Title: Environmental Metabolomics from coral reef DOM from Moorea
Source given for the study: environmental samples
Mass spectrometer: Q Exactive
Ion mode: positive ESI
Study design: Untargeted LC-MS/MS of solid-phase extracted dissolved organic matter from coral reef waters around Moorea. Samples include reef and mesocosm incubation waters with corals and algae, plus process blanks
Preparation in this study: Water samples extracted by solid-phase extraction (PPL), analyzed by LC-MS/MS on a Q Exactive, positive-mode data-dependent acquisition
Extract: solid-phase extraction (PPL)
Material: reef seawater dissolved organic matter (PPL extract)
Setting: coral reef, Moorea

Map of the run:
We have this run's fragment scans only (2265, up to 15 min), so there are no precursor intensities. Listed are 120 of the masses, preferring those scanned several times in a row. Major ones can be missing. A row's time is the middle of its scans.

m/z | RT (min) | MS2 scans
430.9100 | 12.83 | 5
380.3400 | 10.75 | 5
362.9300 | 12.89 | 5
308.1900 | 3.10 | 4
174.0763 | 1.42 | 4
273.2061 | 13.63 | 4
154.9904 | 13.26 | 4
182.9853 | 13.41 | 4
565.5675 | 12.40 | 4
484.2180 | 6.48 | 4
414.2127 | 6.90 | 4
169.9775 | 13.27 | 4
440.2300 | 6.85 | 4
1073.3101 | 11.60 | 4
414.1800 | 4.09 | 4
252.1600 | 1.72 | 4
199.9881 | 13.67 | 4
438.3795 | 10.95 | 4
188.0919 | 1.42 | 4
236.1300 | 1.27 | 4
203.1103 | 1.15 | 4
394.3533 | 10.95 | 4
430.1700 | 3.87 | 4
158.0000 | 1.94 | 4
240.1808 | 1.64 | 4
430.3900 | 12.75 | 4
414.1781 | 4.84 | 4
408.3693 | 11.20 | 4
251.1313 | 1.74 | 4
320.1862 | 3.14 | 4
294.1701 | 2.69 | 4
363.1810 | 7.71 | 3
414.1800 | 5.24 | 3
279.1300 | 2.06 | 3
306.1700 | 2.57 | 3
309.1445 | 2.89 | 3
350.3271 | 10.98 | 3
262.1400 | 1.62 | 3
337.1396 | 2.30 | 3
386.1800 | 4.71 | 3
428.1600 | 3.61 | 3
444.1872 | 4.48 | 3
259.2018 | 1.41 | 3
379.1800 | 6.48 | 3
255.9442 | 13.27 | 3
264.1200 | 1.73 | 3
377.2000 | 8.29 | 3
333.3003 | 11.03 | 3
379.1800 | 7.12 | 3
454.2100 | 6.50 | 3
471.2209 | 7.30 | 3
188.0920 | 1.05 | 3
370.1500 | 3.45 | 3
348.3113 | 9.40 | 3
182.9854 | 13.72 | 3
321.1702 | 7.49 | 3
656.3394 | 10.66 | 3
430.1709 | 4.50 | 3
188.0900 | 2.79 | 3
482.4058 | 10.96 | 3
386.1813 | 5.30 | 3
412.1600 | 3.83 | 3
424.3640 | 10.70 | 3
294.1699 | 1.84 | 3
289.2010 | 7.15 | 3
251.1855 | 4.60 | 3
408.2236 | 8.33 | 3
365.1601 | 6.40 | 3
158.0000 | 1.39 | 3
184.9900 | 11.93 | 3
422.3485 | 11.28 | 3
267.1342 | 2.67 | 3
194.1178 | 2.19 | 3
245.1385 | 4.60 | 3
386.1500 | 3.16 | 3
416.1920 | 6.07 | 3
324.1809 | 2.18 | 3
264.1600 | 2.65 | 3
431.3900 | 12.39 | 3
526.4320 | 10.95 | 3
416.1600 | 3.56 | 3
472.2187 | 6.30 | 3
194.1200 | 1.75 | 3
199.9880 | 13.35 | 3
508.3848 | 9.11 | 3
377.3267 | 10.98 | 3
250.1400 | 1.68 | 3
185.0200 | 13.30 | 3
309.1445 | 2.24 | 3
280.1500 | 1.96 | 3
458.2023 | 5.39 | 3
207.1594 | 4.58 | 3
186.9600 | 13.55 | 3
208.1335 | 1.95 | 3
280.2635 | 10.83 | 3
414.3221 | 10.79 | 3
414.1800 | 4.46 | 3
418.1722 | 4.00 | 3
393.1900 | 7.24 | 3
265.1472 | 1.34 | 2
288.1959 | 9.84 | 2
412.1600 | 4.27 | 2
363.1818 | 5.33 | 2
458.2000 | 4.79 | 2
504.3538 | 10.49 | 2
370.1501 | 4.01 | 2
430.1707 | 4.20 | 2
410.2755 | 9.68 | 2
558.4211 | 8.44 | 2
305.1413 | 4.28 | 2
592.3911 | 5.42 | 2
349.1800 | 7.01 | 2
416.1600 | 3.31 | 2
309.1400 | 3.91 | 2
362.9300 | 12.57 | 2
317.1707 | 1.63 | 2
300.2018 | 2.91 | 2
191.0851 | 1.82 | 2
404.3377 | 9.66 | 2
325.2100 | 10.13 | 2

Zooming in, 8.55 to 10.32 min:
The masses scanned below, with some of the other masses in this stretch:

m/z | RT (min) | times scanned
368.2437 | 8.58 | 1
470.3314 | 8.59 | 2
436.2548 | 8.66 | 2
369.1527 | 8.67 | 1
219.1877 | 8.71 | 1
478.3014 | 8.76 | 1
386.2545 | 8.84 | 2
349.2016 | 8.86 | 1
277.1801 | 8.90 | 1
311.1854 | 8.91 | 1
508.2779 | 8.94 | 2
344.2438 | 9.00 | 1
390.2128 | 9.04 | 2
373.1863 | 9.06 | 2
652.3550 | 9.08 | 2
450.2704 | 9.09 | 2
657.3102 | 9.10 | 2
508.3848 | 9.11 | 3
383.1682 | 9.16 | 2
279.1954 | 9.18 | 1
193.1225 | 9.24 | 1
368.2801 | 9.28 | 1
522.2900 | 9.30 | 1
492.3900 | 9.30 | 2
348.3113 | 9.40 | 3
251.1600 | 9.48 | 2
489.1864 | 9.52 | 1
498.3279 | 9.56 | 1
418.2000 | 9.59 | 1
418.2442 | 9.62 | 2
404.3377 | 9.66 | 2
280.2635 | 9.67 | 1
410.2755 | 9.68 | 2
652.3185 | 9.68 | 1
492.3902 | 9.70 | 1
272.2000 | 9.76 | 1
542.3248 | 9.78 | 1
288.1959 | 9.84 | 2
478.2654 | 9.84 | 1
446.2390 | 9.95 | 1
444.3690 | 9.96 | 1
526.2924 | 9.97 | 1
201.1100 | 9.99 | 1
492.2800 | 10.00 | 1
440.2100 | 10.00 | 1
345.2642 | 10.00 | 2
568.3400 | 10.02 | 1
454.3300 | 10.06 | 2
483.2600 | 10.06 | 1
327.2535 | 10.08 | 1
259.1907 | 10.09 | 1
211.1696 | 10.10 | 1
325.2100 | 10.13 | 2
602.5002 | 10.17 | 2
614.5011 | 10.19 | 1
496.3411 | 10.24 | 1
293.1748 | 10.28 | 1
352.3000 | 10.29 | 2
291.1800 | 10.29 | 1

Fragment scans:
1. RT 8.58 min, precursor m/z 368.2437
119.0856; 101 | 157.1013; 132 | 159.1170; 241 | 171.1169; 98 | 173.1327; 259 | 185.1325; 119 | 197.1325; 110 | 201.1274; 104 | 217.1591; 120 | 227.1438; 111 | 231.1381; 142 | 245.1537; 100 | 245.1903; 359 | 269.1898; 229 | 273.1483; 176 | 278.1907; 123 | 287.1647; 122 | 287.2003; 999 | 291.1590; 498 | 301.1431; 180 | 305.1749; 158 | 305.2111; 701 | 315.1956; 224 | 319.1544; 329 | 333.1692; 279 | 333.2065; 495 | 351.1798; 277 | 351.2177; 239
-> Fragments with one fitting formula: 173.1327 C13H17+, 159.1170 C12H15+, 157.1013 C12H13+, 119.0856 C9H11+.

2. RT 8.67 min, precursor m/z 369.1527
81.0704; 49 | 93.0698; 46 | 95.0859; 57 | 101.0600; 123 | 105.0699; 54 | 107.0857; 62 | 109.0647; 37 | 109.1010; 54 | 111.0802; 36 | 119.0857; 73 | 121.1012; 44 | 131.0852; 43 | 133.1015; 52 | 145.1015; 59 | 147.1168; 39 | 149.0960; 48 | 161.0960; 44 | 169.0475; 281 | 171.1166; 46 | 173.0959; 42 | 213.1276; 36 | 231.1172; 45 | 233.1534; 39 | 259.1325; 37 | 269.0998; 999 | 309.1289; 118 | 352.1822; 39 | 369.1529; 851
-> Fragments with one fitting formula: 145.1015 C11H13+, 133.1015 C10H13+, 119.0857 C9H11+, 109.1010 C8H13+, 107.0857 C8H11+, 105.0699 C8H9+, 101.0600 C5H9O2+, 95.0859 C7H11+.

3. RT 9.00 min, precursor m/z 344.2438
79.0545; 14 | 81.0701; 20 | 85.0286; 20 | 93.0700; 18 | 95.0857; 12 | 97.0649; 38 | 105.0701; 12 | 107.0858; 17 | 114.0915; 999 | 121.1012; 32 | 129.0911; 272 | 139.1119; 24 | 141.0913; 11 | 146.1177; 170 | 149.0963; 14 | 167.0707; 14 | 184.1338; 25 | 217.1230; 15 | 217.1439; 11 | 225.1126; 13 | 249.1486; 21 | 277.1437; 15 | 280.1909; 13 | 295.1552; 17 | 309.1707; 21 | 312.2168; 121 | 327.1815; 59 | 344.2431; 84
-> Fragments with one fitting formula: 146.1177 C7H16NO2+, 129.0911 C7H13O2+, 114.0915 C6H12NO+.

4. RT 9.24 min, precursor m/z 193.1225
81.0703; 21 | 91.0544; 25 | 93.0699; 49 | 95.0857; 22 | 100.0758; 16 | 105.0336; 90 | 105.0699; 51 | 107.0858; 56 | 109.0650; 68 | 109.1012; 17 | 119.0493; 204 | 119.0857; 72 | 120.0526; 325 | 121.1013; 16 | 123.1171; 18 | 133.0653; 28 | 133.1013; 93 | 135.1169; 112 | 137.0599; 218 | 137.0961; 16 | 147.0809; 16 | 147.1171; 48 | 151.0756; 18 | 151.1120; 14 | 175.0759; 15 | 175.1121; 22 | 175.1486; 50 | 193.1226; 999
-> Fragments with one fitting formula: 151.0756 C9H11O2+, 147.1171 C11H15+, 137.0599 C8H9O2+, 135.1169 C10H15+, 133.1013 C10H13+, 123.1171 C9H15+, 119.0857 C9H11+, 109.1012 C8H13+, 109.0650 C7H9O+, 107.0858 C8H11+, 105.0699 C8H9+, 95.0857 C7H11+, 93.0699 C7H9+, 91.0544 C7H7+, 81.0703 C6H9+.

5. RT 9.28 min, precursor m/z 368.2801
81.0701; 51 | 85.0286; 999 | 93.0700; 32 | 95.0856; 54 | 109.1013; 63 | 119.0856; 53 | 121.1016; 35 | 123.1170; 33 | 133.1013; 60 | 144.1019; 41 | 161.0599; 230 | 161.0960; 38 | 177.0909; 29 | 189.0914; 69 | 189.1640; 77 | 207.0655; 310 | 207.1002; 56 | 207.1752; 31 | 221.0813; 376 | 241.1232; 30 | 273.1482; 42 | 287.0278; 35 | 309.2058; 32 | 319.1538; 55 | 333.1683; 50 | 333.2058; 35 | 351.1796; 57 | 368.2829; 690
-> Level 3: CAR 14:2 | C21H37NO4 | [M+H]+.
Fragment ions:
- 368.2829 precursor
- 189.1640 C14H21+
- 189.0914 C12H13O2+
- 161.0599 C10H9O2+
- 144.1019 C7H14NO2+
- 133.1013 C10H13+
- 119.0856 C9H11+
- 109.1013 C8H13+
- 95.0856 C7H11+
- 85.0286 C4H5O2+
- 81.0701 C6H9+

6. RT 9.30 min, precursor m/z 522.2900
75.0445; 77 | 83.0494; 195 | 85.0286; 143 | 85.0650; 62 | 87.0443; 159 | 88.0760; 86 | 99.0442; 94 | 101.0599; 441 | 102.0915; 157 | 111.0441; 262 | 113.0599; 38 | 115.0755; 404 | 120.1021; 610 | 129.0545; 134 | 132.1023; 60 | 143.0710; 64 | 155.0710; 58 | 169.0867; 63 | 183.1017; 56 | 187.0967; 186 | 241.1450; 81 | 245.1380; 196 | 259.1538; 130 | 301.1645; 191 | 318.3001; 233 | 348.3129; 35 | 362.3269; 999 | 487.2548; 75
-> Fragments with one fitting formula: 169.0867 C9H13O3+, 155.0710 C8H11O3+, 143.0710 C7H11O3+, 132.1023 C6H14NO2+, 129.0545 C6H9O3+, 120.1021 C5H14NO2+, 115.0755 C6H11O2+, 111.0441 C6H7O2+, 102.0915 C5H12NO+, 101.0599 C5H9O2+, 99.0442 C5H7O2+, 88.0760 C4H10NO+, 87.0443 C4H7O2+, 85.0650 C5H9O+, 85.0286 C4H5O2+, 83.0494 C5H7O+, 75.0445 C3H7O2+.

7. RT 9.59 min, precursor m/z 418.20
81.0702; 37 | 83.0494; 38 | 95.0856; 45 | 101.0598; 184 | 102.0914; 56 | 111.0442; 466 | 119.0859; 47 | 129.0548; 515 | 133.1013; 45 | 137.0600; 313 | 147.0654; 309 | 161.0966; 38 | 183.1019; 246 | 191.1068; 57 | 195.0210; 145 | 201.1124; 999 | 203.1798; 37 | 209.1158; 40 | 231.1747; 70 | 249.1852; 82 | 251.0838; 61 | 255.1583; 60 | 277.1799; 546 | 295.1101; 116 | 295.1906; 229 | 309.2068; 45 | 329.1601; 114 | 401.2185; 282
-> Lipid: LPE 14:4 (C19H32NO7P, [M+H]+). Double-bond position and branching are not determined.
Fragment ions:
- 309.2068 C18H29O4+
- 295.1906 C17H27O4+
- 277.1799 C17H25O3+
- 249.1852 C16H25O2+
- 231.1747 C16H23O+
- 201.1124 C10H17O4+
- 195.0210 C9H8O3P+
- 191.1068 C12H15O2+
- 183.1019 C10H15O3+
- 147.0654 C6H11O4+
- 137.0600 C8H9O2+
- 133.1013 C10H13+
- 129.0548 C6H9O3+
- 119.0859 C9H11+
- 111.0442 C6H7O2+
- 102.0914 C5H12NO+
- 101.0598 C5H9O2+
- 95.0856 C7H11+

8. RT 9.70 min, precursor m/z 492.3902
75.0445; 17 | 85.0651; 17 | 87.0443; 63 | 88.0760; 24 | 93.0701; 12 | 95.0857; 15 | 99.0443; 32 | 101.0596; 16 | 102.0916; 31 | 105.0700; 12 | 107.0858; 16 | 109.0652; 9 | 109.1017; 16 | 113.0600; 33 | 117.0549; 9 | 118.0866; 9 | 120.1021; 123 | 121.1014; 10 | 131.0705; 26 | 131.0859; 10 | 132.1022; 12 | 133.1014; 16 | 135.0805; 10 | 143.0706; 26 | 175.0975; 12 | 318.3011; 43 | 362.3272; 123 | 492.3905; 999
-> Fragments with one fitting formula: 143.0706 C7H11O3+, 135.0805 C9H11O+, 133.1014 C10H13+, 132.1022 C6H14NO2+, 131.0859 C10H11+, 131.0705 C6H11O3+, 121.1014 C9H13+, 120.1021 C5H14NO2+, 118.0866 C5H12NO2+, 117.0549 C5H9O3+, 113.0600 C6H9O2+, 109.1017 C8H13+, 109.0652 C7H9O+, 107.0858 C8H11+, 105.0700 C8H9+, 102.0916 C5H12NO+, 101.0596 C5H9O2+, 99.0443 C5H7O2+, 95.0857 C7H11+, 93.0701 C7H9+, 88.0760 C4H10NO+, 87.0443 C4H7O2+, 85.0651 C5H9O+, 75.0445 C3H7O2+.

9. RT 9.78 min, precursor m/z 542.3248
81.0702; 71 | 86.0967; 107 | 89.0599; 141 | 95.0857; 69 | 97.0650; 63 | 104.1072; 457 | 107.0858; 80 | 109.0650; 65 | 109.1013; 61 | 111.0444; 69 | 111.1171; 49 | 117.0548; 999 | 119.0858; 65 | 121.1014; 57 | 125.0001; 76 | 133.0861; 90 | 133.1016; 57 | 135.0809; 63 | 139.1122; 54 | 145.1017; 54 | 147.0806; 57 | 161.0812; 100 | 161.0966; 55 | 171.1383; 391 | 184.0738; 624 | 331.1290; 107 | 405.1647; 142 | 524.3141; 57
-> [M+H]+ of LPC 20:5, C28H48NO7P (rule-based lipid annotation).
Fragment ions:
- 524.3141 C28H47NO6P+
- 184.0738 C5H15NO4P+
- 171.1383 C10H19O2+
- 161.0966 C11H13O+
- 161.0812 C7H13O4+
- 147.0806 C10H11O+
- 145.1017 C11H13+
- 139.1122 C9H15O+
- 135.0809 C9H11O+
- 133.1016 C10H13+
- 125.0001 C2H6O4P+
- 121.1014 C9H13+
- 119.0858 C9H11+
- 117.0548 C5H9O3+
- 111.1171 C8H15+
- 111.0444 C6H7O2+
- 109.1013 C8H13+
- 109.0650 C7H9O+
- 107.0858 C8H11+
- 104.1072 C5H14NO+
- 97.0650 C6H9O+
- 95.0857 C7H11+
- 86.0967 C5H12N+
- 81.0702 C6H9+

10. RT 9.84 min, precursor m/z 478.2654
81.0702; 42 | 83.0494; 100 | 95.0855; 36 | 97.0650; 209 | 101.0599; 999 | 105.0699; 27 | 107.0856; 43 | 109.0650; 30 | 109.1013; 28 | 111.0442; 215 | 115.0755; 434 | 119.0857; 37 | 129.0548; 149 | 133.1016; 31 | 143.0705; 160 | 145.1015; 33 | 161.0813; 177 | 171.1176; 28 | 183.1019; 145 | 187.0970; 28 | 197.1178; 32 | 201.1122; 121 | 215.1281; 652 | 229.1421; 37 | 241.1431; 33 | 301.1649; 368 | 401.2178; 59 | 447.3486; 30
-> Fragments with one fitting formula: 161.0813 C7H13O4+, 143.0705 C7H11O3+, 129.0548 C6H9O3+, 115.0755 C6H11O2+, 111.0442 C6H7O2+, 101.0599 C5H9O2+, 97.0650 C6H9O+, 83.0494 C5H7O+.

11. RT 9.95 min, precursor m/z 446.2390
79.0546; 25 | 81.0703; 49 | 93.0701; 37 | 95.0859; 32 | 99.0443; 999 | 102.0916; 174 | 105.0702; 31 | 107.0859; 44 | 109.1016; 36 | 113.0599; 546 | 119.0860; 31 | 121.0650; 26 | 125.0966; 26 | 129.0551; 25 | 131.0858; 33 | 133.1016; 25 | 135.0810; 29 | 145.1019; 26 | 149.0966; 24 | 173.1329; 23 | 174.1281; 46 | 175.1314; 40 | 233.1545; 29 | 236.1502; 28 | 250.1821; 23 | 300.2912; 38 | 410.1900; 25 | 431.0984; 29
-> Fragments with one fitting formula: 113.0599 C6H9O2+, 102.0916 C5H12NO+, 99.0443 C5H7O2+.

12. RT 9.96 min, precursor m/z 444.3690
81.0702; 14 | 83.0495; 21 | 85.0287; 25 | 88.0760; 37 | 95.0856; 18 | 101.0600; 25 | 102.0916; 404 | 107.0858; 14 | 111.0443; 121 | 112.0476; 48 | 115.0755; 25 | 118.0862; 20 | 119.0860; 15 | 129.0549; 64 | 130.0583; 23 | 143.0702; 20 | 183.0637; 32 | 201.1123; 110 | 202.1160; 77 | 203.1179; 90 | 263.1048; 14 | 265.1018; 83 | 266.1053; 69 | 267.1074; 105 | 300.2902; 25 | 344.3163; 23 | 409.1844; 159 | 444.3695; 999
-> Fragments with one fitting formula: 143.0702 C7H11O3+, 129.0549 C6H9O3+, 115.0755 C6H11O2+, 111.0443 C6H7O2+, 102.0916 C5H12NO+, 101.0600 C5H9O2+, 88.0760 C4H10NO+, 85.0287 C4H5O2+, 83.0495 C5H7O+.

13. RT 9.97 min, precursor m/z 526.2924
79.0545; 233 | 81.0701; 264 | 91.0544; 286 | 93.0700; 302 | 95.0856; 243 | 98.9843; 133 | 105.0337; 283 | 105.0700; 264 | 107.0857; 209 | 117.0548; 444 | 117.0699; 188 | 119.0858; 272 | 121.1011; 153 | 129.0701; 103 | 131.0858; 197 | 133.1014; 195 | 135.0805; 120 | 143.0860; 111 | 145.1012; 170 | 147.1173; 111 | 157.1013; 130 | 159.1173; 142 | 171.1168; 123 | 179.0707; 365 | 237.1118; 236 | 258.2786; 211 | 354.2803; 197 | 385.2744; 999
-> LPE 22:6, C27H44NO7P, [M+H]+; lysophosphatidylethanolamine by its class-specific fragments.
Fragment ions:
- 385.2744 C25H37O3+
- 354.2803 C24H36NO+
- 258.2786 C16H36NO+
- 237.1118 C13H17O4+
- 179.0707 C10H11O3+
- 171.1168 C13H15+
- 159.1173 C12H15+
- 157.1013 C12H13+
- 147.1173 C11H15+
- 145.1012 C11H13+
- 143.0860 C11H11+
- 135.0805 C9H11O+
- 133.1014 C10H13+
- 131.0858 C10H11+
- 129.0701 C10H9+
- 121.1011 C9H13+
- 119.0858 C9H11+
- 117.0699 C9H9+
- 117.0548 C5H9O3+
- 107.0857 C8H11+
- 105.0700 C8H9+
- 105.0337 C7H5O+
- 98.9843 H4O4P+
- 95.0856 C7H11+
- 93.0700 C7H9+
- 91.0544 C7H7+
- 81.0701 C6H9+
- 79.0545 C6H7+

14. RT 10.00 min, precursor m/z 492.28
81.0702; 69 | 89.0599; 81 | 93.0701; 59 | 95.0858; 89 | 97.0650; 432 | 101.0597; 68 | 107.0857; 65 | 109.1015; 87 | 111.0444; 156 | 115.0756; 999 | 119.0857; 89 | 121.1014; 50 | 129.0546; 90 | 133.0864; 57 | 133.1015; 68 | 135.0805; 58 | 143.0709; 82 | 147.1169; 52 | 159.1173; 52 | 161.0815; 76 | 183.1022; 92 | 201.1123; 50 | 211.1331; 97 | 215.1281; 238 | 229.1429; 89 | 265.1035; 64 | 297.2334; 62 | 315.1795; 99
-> Fragments with one fitting formula: 161.0815 C7H13O4+, 159.1173 C12H15+, 147.1169 C11H15+, 143.0709 C7H11O3+, 135.0805 C9H11O+, 133.1015 C10H13+, 133.0864 C6H13O3+, 129.0546 C6H9O3+, 121.1014 C9H13+, 119.0857 C9H11+, 115.0756 C6H11O2+, 111.0444 C6H7O2+, 109.1015 C8H13+, 107.0857 C8H11+, 101.0597 C5H9O2+, 97.0650 C6H9O+, 95.0858 C7H11+, 93.0701 C7H9+, 89.0599 C4H9O2+, 81.0702 C6H9+.

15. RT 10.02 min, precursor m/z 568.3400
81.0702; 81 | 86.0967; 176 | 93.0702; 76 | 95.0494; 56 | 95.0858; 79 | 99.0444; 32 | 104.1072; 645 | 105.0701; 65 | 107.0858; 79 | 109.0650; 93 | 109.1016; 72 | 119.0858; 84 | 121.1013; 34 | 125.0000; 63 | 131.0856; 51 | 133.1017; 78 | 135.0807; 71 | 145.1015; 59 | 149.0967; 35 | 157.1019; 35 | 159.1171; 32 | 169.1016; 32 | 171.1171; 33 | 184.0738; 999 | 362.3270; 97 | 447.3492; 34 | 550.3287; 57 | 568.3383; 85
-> lysophosphatidylcholine; LPC 22:6; C30H50NO7P; [M+H]+.
Fragment ions:
- 568.3383 precursor
- 550.3287 C30H49NO6P+
- 362.3270 C20H44NO4+
- 184.0738 C5H15NO4P+
- 145.1015 C11H13+
- 135.0807 C9H11O+
- 133.1017 C10H13+
- 131.0856 C10H11+
- 125.0000 C2H6O4P+
- 119.0858 C9H11+
- 109.1016 C8H13+
- 109.0650 C7H9O+
- 107.0858 C8H11+
- 105.0701 C8H9+
- 104.1072 C5H14NO+
- 95.0858 C7H11+
- 95.0494 C6H7O+
- 93.0702 C7H9+
- 86.0967 C5H12N+
- 81.0702 C6H9+

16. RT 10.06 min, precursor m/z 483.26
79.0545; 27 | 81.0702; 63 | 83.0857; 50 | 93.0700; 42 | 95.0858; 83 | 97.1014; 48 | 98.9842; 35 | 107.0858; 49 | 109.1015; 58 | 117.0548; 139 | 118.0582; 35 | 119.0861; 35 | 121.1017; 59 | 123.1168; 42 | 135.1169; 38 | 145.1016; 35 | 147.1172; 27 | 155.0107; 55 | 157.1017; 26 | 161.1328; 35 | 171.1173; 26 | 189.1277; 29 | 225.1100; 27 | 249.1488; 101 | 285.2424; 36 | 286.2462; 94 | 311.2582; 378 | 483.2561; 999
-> Fragments with one fitting formula: 171.1173 C13H15+, 161.1328 C12H17+, 157.1017 C12H13+, 147.1172 C11H15+, 145.1016 C11H13+, 135.1169 C10H15+, 123.1168 C9H15+, 121.1017 C9H13+, 119.0861 C9H11+, 117.0548 C5H9O3+, 109.1015 C8H13+, 107.0858 C8H11+, 97.1014 C7H13+, 95.0858 C7H11+, 93.0700 C7H9+, 83.0857 C6H11+, 81.0702 C6H9+, 79.0545 C6H7+.

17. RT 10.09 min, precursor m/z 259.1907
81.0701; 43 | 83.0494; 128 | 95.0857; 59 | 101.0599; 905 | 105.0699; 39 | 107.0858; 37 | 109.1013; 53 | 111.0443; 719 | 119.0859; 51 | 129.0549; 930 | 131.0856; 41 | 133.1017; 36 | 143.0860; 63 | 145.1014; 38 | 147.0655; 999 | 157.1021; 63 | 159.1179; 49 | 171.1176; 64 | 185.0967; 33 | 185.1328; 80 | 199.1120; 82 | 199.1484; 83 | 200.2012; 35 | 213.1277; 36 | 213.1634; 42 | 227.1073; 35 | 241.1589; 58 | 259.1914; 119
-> C14H26O4, [M+H]+: dibutyladipate or an isomer (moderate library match). CCCCOC(=O)CCCCC(=O)OCCCC. Belongs to Lipids and lipid-like molecules / Fatty Acyls.
Fragment ions:
- 259.1914 precursor
- 147.0655 C6H11O4+
- 129.0549 C6H9O3+
- 111.0443 C6H7O2+
- 101.0599 C5H9O2+
- 83.0494 C5H7O+

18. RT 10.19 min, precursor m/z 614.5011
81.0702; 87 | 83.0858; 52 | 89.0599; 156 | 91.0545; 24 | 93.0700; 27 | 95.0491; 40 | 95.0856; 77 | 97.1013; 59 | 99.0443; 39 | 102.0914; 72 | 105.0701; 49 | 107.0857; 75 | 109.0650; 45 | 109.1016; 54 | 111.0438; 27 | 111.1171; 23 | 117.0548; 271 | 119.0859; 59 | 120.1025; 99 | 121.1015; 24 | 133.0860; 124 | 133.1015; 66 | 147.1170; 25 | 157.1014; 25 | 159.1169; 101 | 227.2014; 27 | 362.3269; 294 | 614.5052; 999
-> Fragments with one fitting formula: 159.1169 C12H15+, 157.1014 C12H13+, 147.1170 C11H15+, 133.1015 C10H13+, 133.0860 C6H13O3+, 121.1015 C9H13+, 120.1025 C5H14NO2+, 119.0859 C9H11+, 117.0548 C5H9O3+, 111.1171 C8H15+, 111.0438 C6H7O2+, 109.1016 C8H13+, 109.0650 C7H9O+, 107.0857 C8H11+, 105.0701 C8H9+, 102.0914 C5H12NO+, 99.0443 C5H7O2+, 97.1013 C7H13+, 95.0856 C7H11+, 95.0491 C6H7O+, 93.0700 C7H9+, 91.0545 C7H7+, 89.0599 C4H9O2+, 83.0858 C6H11+, 81.0702 C6H9+. Often a marker: 133.0860 (polyethylene glycol unit), 89.0599 (polyethylene glycol unit); isomers are possible.

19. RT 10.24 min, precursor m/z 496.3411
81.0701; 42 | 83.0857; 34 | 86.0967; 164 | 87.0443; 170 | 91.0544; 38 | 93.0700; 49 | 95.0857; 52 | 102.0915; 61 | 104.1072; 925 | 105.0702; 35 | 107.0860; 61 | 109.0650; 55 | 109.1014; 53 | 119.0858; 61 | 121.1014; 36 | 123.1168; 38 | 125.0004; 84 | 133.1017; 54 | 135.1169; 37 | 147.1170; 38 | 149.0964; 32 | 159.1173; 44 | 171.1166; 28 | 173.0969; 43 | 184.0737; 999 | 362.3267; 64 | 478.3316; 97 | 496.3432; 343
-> Level 3: LPC 16:0 | C24H50NO7P | [M+H]+. Branching and the place of the chain on the backbone are not determined.
Fragment ions:
- 496.3432 precursor
- 362.3267 C20H44NO4+
- 184.0737 C5H15NO4P+
- 173.0969 C12H13O+
- 159.1173 C12H15+
- 133.1017 C10H13+
- 125.0004 C2H6O4P+
- 119.0858 C9H11+
- 109.1014 C8H13+
- 109.0650 C7H9O+
- 107.0860 C8H11+
- 104.1072 C5H14NO+
- 102.0915 C5H12NO+
- 95.0857 C7H11+
- 93.0700 C7H9+
- 87.0443 C4H7O2+
- 86.0967 C5H12N+
- 81.0701 C6H9+

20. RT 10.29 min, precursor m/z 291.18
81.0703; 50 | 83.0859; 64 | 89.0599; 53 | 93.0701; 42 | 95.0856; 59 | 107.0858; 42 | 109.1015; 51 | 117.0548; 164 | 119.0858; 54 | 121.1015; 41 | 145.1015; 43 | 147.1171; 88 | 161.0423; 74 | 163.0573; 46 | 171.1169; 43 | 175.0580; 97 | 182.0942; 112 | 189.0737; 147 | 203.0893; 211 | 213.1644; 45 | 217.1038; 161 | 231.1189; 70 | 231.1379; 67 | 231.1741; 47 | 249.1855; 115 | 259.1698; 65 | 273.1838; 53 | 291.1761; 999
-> Fragments with one fitting formula: 145.1015 C11H13+, 121.1015 C9H13+, 117.0548 C5H9O3+, 109.1015 C8H13+, 95.0856 C7H11+, 89.0599 C4H9O2+, 83.0859 C6H11+, 81.0703 C6H9+. Often a marker: 89.0599 (polyethylene glycol unit); isomers are possible.

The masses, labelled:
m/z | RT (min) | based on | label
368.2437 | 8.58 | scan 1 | unassigned
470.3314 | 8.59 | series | likely an ethoxylated polymer, in a series with steps of C2H4O
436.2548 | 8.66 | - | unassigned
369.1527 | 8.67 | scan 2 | unassigned
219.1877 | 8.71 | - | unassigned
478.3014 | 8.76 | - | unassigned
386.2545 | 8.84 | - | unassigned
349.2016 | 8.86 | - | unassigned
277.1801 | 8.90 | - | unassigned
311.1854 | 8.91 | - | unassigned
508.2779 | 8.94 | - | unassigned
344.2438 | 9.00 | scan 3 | unassigned
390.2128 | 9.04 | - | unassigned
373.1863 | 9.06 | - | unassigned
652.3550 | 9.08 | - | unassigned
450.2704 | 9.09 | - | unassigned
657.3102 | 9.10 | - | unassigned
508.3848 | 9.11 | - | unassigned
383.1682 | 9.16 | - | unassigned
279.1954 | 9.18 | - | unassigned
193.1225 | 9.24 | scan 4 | unassigned
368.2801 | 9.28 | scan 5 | CAR 14:2, C21H37NO4 [M+H]+
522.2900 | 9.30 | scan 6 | unassigned
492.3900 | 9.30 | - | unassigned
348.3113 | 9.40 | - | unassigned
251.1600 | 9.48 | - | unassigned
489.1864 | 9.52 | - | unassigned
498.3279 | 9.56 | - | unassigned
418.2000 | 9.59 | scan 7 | LPE 14:4, C19H32NO7P [M+H]+
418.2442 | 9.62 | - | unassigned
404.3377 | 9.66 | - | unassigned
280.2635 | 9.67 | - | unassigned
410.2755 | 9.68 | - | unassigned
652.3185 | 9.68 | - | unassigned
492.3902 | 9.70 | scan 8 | unassigned
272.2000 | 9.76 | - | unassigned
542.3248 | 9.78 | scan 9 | LPC 20:5, C28H48NO7P [M+H]+
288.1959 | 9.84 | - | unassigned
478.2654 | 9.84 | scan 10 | unassigned
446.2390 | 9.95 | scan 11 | unassigned
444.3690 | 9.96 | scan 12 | unassigned
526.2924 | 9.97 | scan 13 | LPE 22:6, C27H44NO7P [M+H]+
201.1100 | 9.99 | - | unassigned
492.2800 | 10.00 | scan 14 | unassigned
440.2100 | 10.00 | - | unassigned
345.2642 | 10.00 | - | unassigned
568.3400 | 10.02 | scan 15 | LPC 22:6, C30H50NO7P [M+H]+
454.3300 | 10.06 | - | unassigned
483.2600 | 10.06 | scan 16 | unassigned
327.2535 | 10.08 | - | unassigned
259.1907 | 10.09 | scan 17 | tentatively dibutyladipate or an isomer, C14H26O4 [M+H]+, usually a lab contaminant
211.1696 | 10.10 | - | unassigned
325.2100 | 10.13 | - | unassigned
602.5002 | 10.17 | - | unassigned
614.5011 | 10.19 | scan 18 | unassigned
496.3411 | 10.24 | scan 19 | LPC 16:0, C24H50NO7P [M+H]+
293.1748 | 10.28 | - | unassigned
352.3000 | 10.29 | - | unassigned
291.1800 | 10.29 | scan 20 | unassigned